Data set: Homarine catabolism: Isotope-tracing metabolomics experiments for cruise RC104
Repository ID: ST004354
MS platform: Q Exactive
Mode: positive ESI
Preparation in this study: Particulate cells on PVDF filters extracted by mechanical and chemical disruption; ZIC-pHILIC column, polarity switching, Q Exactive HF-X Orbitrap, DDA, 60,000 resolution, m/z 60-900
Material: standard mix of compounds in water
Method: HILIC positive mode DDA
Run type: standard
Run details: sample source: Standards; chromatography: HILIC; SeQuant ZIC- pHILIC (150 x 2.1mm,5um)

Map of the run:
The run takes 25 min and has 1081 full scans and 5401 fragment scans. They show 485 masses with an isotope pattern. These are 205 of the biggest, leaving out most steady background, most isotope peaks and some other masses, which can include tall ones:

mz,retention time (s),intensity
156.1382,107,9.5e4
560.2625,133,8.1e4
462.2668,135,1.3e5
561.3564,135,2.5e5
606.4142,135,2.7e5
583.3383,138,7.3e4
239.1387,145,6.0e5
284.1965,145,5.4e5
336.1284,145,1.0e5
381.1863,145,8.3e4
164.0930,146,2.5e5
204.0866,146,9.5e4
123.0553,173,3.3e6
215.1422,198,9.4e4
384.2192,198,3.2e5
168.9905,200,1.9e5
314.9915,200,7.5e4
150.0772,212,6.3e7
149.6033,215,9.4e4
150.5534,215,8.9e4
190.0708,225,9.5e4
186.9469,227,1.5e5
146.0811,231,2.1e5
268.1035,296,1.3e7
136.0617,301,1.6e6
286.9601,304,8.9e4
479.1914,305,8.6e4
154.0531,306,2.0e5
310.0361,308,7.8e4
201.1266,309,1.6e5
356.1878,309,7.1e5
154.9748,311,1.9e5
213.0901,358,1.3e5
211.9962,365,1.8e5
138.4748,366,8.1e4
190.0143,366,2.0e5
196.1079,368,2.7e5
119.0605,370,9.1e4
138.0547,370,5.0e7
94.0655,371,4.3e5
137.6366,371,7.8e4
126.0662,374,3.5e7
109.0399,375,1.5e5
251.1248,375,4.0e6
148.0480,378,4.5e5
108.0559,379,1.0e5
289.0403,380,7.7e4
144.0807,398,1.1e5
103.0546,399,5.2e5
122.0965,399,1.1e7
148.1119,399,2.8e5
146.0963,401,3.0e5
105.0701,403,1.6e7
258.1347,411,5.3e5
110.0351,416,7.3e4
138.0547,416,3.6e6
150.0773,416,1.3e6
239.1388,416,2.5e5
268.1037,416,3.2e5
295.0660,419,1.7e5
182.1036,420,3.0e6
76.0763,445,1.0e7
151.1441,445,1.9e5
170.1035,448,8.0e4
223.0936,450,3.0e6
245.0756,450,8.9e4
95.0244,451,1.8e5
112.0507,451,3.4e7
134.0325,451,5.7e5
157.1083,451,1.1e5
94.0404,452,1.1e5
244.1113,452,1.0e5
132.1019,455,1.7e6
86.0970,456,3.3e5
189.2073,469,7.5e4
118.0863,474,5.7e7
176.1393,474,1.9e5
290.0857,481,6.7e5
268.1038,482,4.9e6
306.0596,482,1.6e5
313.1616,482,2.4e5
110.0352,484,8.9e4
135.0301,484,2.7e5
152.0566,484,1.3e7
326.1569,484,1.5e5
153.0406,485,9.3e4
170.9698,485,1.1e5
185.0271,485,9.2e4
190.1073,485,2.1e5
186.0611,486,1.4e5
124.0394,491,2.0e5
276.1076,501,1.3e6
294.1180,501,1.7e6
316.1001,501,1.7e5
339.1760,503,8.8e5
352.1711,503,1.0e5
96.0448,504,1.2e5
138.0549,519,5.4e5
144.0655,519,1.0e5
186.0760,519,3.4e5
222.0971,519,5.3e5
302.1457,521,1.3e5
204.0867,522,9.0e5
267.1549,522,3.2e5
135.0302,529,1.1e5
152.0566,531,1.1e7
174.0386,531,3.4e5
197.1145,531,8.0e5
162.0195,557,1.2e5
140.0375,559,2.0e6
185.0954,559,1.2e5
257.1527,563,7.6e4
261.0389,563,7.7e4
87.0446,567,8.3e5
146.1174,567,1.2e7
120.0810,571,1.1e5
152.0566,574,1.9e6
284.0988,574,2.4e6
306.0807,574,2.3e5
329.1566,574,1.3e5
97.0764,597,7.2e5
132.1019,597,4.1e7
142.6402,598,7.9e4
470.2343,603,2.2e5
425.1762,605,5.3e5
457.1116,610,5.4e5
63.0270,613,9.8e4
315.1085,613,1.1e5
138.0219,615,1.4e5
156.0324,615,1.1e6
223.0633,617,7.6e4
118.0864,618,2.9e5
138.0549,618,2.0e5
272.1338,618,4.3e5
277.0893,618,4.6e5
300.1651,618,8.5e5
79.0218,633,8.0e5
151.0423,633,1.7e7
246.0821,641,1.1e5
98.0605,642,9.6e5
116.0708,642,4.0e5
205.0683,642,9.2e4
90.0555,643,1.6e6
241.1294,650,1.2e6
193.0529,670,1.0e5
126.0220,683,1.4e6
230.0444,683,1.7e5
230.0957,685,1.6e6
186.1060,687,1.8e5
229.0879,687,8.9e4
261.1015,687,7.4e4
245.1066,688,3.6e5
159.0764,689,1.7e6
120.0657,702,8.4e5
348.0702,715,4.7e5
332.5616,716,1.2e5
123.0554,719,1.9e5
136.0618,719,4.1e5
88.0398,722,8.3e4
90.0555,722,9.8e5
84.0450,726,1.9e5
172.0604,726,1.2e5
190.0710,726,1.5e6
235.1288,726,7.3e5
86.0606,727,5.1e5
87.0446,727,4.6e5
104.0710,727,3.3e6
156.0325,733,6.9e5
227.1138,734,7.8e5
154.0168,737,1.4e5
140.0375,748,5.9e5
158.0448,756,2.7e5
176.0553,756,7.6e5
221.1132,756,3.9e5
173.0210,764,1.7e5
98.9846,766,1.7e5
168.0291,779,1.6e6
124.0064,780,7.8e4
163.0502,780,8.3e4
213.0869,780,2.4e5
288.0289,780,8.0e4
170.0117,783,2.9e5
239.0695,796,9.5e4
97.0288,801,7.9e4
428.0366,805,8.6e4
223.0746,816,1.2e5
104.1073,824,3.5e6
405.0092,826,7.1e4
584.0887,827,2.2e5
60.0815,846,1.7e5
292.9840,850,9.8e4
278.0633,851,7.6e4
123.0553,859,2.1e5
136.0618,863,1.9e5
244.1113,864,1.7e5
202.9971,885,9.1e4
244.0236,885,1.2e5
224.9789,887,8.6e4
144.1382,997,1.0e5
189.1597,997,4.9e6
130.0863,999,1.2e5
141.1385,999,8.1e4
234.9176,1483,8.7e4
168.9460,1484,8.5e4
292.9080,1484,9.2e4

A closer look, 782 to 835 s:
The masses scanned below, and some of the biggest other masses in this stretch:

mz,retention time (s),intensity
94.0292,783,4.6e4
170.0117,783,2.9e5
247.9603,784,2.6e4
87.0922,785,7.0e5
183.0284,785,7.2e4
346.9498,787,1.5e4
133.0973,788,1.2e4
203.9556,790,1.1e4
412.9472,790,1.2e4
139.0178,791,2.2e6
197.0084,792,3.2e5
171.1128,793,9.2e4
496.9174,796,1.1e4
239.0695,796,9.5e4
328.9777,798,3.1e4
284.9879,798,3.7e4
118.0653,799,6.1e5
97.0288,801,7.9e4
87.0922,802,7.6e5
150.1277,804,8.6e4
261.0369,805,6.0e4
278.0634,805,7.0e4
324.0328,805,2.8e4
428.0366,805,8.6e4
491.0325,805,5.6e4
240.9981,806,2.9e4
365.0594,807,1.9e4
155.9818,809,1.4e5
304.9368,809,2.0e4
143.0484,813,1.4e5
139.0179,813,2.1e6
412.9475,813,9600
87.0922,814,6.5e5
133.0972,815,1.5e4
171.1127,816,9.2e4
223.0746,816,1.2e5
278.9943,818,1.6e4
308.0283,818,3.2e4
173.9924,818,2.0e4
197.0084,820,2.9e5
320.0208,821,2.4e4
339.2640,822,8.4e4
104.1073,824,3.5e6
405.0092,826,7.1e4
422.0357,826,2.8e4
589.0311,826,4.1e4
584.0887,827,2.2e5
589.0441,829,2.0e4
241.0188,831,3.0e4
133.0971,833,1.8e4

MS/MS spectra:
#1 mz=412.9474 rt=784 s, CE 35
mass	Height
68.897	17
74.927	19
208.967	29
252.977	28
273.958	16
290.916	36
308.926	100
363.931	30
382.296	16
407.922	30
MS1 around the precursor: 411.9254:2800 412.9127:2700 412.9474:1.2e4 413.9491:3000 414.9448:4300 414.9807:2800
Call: Likely inorganic or metal-containing ion.

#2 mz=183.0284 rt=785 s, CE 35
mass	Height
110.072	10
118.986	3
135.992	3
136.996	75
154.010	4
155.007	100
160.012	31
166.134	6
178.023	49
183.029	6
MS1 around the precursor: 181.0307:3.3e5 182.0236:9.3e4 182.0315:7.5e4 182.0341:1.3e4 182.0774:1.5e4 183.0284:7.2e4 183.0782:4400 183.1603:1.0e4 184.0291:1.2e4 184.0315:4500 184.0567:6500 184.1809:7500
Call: Not annotated.

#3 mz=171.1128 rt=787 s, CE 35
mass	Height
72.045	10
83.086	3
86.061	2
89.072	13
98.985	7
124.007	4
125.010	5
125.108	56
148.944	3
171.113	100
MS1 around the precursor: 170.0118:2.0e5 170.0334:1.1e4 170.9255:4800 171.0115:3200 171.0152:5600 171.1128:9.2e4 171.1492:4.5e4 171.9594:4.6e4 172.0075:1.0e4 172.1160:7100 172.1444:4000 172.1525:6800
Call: C8H15N2O2+; most likely C8H14N2O2 as [M+H]+. No structure assigned. Likely class: Carboxylic acids and derivatives.
Peak formulas, by exact mass: 72.045 = C3H6NO+ (loss of C5H9NO) | 83.086 = C6H11+ (loss of C2H4N2O2) | 89.072 = C3H9N2O+ (loss of C5H6O) | 125.108 = C7H13N2+ (loss of CH2O2) | 171.113 = precursor

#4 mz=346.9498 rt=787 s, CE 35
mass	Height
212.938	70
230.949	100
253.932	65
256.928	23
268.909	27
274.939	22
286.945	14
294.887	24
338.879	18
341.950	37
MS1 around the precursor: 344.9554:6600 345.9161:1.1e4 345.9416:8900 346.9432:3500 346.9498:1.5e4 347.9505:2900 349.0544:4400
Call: Likely inorganic or metal-containing ion.

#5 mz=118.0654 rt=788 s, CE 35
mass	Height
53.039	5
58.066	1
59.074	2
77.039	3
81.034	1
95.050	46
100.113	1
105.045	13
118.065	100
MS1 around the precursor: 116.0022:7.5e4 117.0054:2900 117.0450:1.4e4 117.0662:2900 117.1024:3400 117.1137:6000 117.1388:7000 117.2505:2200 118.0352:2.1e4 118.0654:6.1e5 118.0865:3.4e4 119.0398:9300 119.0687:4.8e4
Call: Best ion formula, uncertain: C8H8N+.

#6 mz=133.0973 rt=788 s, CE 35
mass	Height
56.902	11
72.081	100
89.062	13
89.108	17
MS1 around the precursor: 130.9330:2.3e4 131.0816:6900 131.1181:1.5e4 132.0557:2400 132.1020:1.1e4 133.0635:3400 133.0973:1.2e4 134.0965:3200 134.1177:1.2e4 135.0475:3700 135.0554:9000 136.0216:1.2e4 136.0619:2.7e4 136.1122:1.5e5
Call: Ion formula C5H13N2O2+; adduct and structure open.
Peak formulas, by exact mass: 72.081 = C4H10N+ (loss of CH3NO2) | 89.108 = C4H13N2+ (loss of CO2)

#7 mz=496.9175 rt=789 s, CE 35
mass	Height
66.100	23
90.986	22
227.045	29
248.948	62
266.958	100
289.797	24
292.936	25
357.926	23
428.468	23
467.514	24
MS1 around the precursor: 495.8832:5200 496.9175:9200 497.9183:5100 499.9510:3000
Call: Likely inorganic or metal-containing ion. A better scan would help confirm this.

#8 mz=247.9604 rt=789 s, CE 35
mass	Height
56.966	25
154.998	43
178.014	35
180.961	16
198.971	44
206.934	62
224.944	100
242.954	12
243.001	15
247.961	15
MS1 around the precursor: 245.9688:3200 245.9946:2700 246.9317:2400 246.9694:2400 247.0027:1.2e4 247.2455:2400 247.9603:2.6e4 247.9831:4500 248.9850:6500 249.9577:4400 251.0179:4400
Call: Likely inorganic or metal-containing ion. A better scan would help confirm this.

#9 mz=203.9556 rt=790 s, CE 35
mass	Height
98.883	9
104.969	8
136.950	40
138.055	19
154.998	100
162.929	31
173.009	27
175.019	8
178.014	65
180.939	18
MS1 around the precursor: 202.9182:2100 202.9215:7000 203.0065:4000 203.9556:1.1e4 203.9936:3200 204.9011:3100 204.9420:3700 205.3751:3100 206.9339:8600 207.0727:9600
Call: Likely inorganic or metal-containing ion. A better scan would help confirm this.

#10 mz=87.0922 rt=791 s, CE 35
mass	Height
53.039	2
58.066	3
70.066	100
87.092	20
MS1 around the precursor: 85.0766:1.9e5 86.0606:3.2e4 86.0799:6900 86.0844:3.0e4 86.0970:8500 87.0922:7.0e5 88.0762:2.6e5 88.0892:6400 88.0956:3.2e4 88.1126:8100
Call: C4H11N2+; most likely C4H10N2 as [M+H]+. No structure assigned.
Peak formulas, by exact mass: 70.066 = C4H8N+ (loss of NH3) | 87.092 = precursor
Possible structures for C4H10N2 [M+H]+ (probability): 2-methylprop-1-ene-1,1-diamine, CC(C)=C(N)N (0.11) | 1-imino-2-methylpropan-2-amine, CC(C)(N)C=N (0.04) | but-3-ene-1,1-diamine, C=CCC(N)N (0.04) | 2-(methylideneamino)propan-2-amine, C=NC(C)(C)N (0.04) | pyrrolidin-3-amine, NC1CCNC1 (0.03) | not listed (0.74)

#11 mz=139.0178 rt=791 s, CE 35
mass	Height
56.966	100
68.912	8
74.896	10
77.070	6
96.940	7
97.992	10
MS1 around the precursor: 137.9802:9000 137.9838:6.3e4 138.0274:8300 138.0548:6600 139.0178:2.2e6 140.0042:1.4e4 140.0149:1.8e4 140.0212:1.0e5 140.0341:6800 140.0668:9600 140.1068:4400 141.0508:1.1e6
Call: Likely inorganic or metal-containing ion.

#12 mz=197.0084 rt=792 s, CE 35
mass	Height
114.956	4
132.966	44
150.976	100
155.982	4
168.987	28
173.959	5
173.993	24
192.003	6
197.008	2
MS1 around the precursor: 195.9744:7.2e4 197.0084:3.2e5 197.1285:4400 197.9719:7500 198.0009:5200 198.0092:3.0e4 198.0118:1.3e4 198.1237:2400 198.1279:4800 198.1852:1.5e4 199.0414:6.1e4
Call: Likely inorganic or metal-containing ion.

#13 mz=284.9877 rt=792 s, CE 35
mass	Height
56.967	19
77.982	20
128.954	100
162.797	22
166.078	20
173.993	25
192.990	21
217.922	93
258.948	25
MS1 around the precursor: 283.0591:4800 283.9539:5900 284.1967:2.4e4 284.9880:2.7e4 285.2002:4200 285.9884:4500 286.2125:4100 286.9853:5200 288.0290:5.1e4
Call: Likely inorganic or metal-containing ion.

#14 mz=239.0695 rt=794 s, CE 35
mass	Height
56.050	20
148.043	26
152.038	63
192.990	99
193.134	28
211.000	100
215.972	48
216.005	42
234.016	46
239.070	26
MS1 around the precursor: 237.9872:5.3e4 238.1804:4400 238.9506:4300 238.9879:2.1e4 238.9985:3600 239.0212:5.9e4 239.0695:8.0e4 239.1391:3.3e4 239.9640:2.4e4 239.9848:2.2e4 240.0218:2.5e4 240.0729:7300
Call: C7H15N2O5S+; most likely C7H14N2O5S as [M+H]+. No structure assigned. Some main peaks are unassigned, so the spectrum may be mixed. The spectrum may be mixed.

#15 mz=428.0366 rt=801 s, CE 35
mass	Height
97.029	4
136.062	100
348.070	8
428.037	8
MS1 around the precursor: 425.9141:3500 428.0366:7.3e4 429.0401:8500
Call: Tentatively Adenosine 5'-diphosphate, Nc1ncnc2c1ncn2C1OC(COP(=O)(O)OP(=O)(O)O)C(O)C1O (C10H15N5O10P2, [M+H]+). Likely class: Purine nucleotides.
Peak formulas, by exact mass: 97.029 = C5H5O2+ | 136.062 = C5H6N5+ | 348.070 = C10H15N5O7P+ (loss of HPO3) | 428.037 = precursor
Possible structures for C10H15N5O10P2 [M+H]+ (probability): Adenosine 5'-diphosphate, Nc1ncnc2c1ncn2C1OC(COP(=O)(O)OP(=O)(O)O)C(O)C1O (0.69) | Adenosine 3',5'-diphosphate, Nc1ncnc2c1ncn2C1OC(COP(=O)(O)O)C(OP(=O)(O)O)C1O (0.05) | not listed (0.26)

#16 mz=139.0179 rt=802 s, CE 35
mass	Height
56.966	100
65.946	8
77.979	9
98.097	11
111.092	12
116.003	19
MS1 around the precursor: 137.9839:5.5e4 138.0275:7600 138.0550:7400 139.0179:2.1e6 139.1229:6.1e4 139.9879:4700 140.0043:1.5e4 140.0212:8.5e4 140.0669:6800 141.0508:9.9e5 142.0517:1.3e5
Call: Probably not a sample metabolite as such: calcium adduct ion, CaC4H7N2O+.

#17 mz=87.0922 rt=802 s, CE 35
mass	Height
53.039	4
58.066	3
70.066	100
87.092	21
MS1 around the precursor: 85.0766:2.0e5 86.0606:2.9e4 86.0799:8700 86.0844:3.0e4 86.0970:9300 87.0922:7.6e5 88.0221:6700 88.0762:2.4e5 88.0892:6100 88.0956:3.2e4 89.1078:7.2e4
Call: C4H11N2+; most likely C4H10N2 as [M+H]+. No structure assigned.
Peak formulas, by exact mass: 70.066 = C4H8N+ (loss of NH3) | 87.092 = precursor

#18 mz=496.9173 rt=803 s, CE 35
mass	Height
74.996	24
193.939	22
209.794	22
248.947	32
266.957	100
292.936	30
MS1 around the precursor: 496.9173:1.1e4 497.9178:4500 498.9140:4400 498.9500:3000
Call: Likely inorganic or metal-containing ion.

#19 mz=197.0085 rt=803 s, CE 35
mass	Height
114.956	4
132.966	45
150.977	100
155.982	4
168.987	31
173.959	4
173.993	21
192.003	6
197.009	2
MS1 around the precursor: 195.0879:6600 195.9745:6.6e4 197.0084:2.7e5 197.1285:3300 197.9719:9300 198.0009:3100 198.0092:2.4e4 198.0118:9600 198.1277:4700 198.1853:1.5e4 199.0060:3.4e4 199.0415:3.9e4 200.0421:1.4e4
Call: Likely inorganic or metal-containing ion.

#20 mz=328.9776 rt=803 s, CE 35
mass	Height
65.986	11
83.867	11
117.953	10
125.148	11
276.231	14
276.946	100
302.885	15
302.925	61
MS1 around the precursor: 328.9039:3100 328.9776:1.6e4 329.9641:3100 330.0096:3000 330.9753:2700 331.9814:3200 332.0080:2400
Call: Likely inorganic or metal-containing ion.

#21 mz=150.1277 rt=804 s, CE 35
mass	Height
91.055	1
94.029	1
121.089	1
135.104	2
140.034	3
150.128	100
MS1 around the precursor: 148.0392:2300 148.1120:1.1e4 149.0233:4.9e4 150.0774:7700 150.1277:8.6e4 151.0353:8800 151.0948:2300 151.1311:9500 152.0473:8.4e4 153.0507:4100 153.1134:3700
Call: Best ion formula, uncertain: C10H16N+.

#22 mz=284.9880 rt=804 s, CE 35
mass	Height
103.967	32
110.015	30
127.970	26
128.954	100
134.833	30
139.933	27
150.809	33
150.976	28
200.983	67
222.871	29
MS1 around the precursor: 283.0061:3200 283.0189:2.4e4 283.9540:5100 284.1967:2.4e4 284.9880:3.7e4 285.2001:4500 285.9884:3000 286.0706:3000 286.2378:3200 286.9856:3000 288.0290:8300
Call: Likely inorganic or metal-containing ion.

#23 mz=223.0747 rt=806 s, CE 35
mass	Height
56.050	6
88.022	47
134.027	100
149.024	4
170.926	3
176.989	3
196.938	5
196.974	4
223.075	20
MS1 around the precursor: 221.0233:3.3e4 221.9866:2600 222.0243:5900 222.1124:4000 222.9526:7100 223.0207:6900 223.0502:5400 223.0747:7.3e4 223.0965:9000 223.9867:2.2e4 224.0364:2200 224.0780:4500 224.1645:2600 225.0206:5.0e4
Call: Likely Cystathionine, NC(CCSCC(N)C(=O)O)C(=O)O (C7H14N2O4S, [M+H]+).
Peak formulas, by exact mass: 56.050 = C3H6N+ | 88.022 = C3H6NS+ | 134.027 = C4H8NO2S+ (loss of C3H7NO2) | 223.075 = precursor
Possible structures for C7H14N2O4S [M+H]+ (probability): Cystathionine, NC(CCSCC(N)C(=O)O)C(=O)O (0.87) | not listed (0.13)

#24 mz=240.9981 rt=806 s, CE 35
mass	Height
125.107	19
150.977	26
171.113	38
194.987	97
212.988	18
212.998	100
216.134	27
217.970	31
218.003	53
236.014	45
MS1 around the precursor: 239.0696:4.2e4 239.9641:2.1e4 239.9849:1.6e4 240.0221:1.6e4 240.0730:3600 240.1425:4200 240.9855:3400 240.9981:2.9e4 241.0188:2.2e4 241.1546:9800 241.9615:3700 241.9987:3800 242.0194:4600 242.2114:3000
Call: Unassigned. The spectrum may be mixed.

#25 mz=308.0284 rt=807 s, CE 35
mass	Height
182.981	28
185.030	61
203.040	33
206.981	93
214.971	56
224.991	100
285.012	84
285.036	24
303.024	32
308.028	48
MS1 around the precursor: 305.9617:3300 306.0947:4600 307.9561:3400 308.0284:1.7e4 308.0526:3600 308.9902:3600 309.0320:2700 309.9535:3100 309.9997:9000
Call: No confident match or formula.

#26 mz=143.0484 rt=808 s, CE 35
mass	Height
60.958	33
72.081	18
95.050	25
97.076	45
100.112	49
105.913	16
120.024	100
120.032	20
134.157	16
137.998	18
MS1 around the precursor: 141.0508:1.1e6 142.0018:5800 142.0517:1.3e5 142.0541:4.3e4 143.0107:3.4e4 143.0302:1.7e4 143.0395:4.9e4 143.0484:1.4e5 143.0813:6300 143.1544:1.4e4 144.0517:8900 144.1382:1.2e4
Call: By mass alone: 95.050 C6H7O+.

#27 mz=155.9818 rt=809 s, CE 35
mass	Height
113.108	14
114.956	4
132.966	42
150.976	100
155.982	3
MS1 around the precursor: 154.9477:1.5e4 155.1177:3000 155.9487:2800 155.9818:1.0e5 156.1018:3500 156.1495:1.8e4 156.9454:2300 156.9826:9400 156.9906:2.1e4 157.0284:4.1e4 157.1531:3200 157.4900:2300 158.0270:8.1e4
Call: Likely inorganic or metal-containing ion.

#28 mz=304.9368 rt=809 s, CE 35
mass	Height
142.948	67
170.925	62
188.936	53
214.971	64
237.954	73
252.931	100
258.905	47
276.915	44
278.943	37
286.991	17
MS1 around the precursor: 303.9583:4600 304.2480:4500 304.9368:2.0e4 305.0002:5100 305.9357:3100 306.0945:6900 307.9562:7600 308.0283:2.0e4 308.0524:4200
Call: Likely inorganic or metal-containing ion.

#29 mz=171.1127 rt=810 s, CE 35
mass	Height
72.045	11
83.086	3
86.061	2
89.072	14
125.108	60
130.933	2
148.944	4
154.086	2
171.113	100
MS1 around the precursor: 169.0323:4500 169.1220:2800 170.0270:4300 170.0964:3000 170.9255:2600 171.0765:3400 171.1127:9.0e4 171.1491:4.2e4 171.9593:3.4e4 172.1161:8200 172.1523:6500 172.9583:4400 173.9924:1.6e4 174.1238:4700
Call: C8H15N2O2+; most likely C8H14N2O2 as [M+H]+. No structure assigned. Likely class: Carboxylic acids and derivatives.
Peak formulas, by exact mass: 72.045 = C3H6NO+ (loss of C5H9NO) | 83.086 = C6H11+ (loss of C2H4N2O2) | 89.072 = C3H9N2O+ (loss of C5H6O) | 125.108 = C7H13N2+ (loss of CH2O2) | 171.113 = precursor

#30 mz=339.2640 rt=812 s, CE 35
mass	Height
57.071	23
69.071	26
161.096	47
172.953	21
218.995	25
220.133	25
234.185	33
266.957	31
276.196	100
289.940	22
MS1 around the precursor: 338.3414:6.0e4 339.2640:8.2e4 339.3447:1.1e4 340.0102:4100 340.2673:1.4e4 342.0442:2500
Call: By mass alone: 161.096 C11H13O+. Candidate ion formulas, none certain: C19H35N2O3+, score 0.34.

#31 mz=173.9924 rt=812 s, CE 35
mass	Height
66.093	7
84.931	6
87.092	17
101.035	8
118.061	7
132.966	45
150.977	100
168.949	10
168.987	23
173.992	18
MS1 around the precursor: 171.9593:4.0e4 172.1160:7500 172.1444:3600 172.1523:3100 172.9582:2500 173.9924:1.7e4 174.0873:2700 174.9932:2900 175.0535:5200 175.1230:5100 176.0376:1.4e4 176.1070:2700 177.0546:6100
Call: Likely inorganic or metal-containing ion.

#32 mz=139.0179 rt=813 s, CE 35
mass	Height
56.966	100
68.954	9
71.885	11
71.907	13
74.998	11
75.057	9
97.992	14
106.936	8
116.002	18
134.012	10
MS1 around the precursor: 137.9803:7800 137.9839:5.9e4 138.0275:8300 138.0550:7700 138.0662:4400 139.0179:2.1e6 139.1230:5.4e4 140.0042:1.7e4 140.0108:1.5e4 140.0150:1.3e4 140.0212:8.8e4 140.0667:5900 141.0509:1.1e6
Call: Probably not a sample metabolite as such: calcium adduct ion, CaC4H7N2O+. A better scan would help confirm this.

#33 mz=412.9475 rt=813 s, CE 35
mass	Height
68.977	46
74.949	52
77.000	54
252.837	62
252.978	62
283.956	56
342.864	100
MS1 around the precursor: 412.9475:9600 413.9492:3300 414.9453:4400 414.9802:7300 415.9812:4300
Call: Likely inorganic or metal-containing ion.

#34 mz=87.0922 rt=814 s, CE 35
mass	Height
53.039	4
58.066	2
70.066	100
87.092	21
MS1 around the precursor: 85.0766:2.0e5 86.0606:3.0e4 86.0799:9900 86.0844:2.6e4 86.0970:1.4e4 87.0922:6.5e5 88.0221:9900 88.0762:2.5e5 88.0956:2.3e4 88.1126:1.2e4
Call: C4H11N2+; most likely C4H10N2 as [M+H]+. No structure assigned.
Peak formulas, by exact mass: 70.066 = C4H8N+ (loss of NH3) | 87.092 = precursor
Possible structures for C4H10N2 [M+H]+ (probability): 2-methylprop-1-ene-1,1-diamine, CC(C)=C(N)N (0.11) | 1-imino-2-methylpropan-2-amine, CC(C)(N)C=N (0.04) | but-3-ene-1,1-diamine, C=CCC(N)N (0.04) | 2-(methylideneamino)propan-2-amine, C=NC(C)(C)N (0.04) | pyrrolidin-3-amine, NC1CCNC1 (0.03) | not listed (0.74)

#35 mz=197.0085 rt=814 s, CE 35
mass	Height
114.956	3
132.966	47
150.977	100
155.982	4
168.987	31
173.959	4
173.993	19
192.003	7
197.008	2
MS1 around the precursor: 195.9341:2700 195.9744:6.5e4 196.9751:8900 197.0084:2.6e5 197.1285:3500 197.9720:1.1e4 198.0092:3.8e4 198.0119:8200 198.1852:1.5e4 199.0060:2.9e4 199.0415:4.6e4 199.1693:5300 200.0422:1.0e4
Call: Likely inorganic or metal-containing ion.

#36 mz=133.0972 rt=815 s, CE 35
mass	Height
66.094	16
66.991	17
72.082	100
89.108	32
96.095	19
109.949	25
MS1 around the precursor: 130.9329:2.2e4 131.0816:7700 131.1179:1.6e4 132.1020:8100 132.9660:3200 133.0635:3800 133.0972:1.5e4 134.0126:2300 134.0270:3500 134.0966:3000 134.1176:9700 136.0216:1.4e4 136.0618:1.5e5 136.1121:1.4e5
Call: C5H13N2O2+; most likely C5H12N2O2 as [M+H]+. No structure assigned.
Peak formulas, by exact mass: 72.082 = C4H10N+ (loss of CH3NO2) | 89.108 = C4H13N2+ (loss of CO2)

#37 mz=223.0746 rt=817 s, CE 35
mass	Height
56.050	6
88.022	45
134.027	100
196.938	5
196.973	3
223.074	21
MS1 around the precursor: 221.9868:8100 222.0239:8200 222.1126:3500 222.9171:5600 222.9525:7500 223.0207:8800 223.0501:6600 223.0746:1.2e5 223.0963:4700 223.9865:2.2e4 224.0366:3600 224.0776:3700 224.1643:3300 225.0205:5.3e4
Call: Likely Cystathionine, NC(CCSCC(N)C(=O)O)C(=O)O (C7H14N2O4S, [M+H]+). Likely class: Carboxylic acids and derivatives.
Peak formulas, by exact mass: 56.050 = C3H6N+ | 88.022 = C3H6NS+ | 134.027 = C4H8NO2S+ (loss of C3H7NO2) | 223.074 = precursor
Possible structures for C7H14N2O4S [M+H]+ (probability): Cystathionine, NC(CCSCC(N)C(=O)O)C(=O)O (0.88) | not listed (0.12)

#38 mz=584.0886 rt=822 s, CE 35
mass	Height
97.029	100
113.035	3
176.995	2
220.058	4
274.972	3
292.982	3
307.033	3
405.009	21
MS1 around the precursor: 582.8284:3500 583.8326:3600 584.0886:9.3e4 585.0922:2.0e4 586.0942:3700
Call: Level 2: Uridine diphosphate glucose | C15H24N2O17P2 | [M+NH4]+ | O=c1ccn(C2OC(COP(=O)(O)OP(=O)(O)OC3OC(CO)C(O)C(O)C3O)C(O)C2O)c(=O)[nH]1 Isomers are not excluded.
Peak formulas, by exact mass: 97.029 = C5H5O2+ | 113.035 = C4H5N2O2+ | 176.995 = C5H6O5P+ | 274.972 = C5H9O9P2+ | 292.982 = C5H11O10P2+ | 307.033 = C9H12N2O8P+ | 405.009 = C9H15N2O12P2+

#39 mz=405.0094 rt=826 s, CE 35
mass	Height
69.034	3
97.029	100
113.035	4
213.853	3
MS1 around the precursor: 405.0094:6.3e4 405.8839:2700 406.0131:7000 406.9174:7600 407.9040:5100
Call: Comes out with scan 38, whose fragments include this mass, so it may be a piece formed before the scan. From this scan alone: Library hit: Uridine 5'-diphosphate; C9H14N2O12P2; [M+H]+; O=c1ccn(C2OC(COP(=O)(O)OP(=O)(O)O)C(O)C2O)c(=O)[nH]1.
Peak formulas, by exact mass: 69.034 = C4H5O+ | 97.029 = C5H5O2+ | 113.035 = C4H5N2O2+

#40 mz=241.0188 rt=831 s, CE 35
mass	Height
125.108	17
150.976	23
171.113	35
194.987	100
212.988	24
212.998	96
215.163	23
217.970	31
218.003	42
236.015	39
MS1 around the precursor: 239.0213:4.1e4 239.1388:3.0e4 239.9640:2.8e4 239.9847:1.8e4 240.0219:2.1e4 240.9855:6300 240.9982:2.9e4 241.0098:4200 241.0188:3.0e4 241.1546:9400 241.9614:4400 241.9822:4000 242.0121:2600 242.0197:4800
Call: No confident match or formula. The spectrum may be mixed.

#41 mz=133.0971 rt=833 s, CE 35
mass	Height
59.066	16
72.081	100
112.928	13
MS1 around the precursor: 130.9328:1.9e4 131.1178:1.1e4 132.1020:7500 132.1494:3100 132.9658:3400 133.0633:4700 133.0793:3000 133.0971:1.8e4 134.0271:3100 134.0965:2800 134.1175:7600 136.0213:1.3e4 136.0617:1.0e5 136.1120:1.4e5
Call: C5H13N2O2+; most likely C5H12N2O2 as [M+H]+. No structure assigned.
Peak formulas, by exact mass: 72.081 = C4H10N+ (loss of CH3NO2)

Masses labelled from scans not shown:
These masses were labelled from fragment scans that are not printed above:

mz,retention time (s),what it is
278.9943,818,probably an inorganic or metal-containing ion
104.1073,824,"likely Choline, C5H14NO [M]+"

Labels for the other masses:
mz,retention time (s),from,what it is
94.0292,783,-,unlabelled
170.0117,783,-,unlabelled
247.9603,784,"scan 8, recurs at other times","probably an inorganic or metal-containing ion (perhaps background, or a peak's tail)"
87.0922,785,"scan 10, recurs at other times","probably C4H10N2 [M+H]+ (perhaps background, or a peak's tail)"
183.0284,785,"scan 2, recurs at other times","unlabelled (perhaps background, or a peak's tail)"
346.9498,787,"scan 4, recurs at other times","probably an inorganic or metal-containing ion (perhaps background, or a peak's tail)"
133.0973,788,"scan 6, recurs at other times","C5H13N2O2+ (perhaps background, or a peak's tail)"
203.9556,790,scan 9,probably an inorganic or metal-containing ion
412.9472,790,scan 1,probably an inorganic or metal-containing ion
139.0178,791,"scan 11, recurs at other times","probably an inorganic or metal-containing ion (perhaps background, or a peak's tail)"
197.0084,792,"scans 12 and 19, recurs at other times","probably an inorganic or metal-containing ion (perhaps background, or a peak's tail)"
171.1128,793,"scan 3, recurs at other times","probably C8H14N2O2 [M+H]+ (perhaps background, or a peak's tail)"
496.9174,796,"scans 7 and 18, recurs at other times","probably an inorganic or metal-containing ion (perhaps background, or a peak's tail)"
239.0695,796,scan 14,probably C7H14N2O5S [M+H]+ (the spectrum may be mixed)
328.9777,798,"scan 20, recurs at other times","probably an inorganic or metal-containing ion (perhaps background, or a peak's tail)"
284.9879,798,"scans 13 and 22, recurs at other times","probably an inorganic or metal-containing ion (perhaps background, or a peak's tail)"
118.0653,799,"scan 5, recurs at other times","tentatively C8H8N+ (perhaps background, or a peak's tail)"
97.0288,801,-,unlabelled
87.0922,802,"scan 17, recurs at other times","probably C4H10N2 [M+H]+ (perhaps background, or a peak's tail)"
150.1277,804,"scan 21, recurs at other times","tentatively C10H16N+ (perhaps background, or a peak's tail)"
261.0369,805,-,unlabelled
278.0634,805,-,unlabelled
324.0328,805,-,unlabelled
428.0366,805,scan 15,"tentatively Adenosine 5'-diphosphate, C10H15N5O10P2 [M+H]+"
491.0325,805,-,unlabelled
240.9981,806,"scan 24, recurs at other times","unlabelled (perhaps background, or a peak's tail)"
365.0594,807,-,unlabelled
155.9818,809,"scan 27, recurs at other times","probably an inorganic or metal-containing ion (perhaps background, or a peak's tail)"
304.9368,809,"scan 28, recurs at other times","probably an inorganic or metal-containing ion (perhaps background, or a peak's tail)"
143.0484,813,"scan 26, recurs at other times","unlabelled (perhaps background, or a peak's tail)"
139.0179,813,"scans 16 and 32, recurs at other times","probably a calcium adduct ion (perhaps background, or a peak's tail)"
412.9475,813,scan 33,probably an inorganic or metal-containing ion
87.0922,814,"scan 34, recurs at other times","probably C4H10N2 [M+H]+ (perhaps background, or a peak's tail)"
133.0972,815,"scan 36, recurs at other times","probably C5H12N2O2 [M+H]+ (perhaps background, or a peak's tail)"
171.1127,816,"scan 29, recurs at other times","probably C8H14N2O2 [M+H]+ (perhaps background, or a peak's tail)"
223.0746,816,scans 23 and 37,"likely Cystathionine, C7H14N2O4S [M+H]+"
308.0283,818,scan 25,unlabelled
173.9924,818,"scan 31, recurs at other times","probably an inorganic or metal-containing ion (perhaps background, or a peak's tail)"
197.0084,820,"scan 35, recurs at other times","probably an inorganic or metal-containing ion (perhaps background, or a peak's tail)"
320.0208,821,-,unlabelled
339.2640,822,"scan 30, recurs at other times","unlabelled (perhaps background, or a peak's tail)"
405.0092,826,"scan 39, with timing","putatively Uridine 5'-diphosphate, C9H14N2O12P2 [M+H]+, though it may just be an in-source fragment of the molecule that gives 584.0887 (putatively Uridine diphosphate glucose or an isomer)"
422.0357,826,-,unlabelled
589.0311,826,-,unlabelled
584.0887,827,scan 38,"putatively Uridine diphosphate glucose or an isomer, C15H24N2O17P2 [M+NH4]+"
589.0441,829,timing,probably [M+Na]+ of the molecule that gives 584.0887 (putatively Uridine diphosphate glucose or an isomer)
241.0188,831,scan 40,unlabelled
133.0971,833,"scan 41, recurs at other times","probably C5H12N2O2 [M+H]+ (perhaps background, or a peak's tail)"

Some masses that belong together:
- At 827 s, 2 masses probably come from one molecule, putatively Uridine diphosphate glucose or an isomer (C15H24N2O17P2): 584.0887 [M+NH4]+ and 589.0441 [M+Na]+.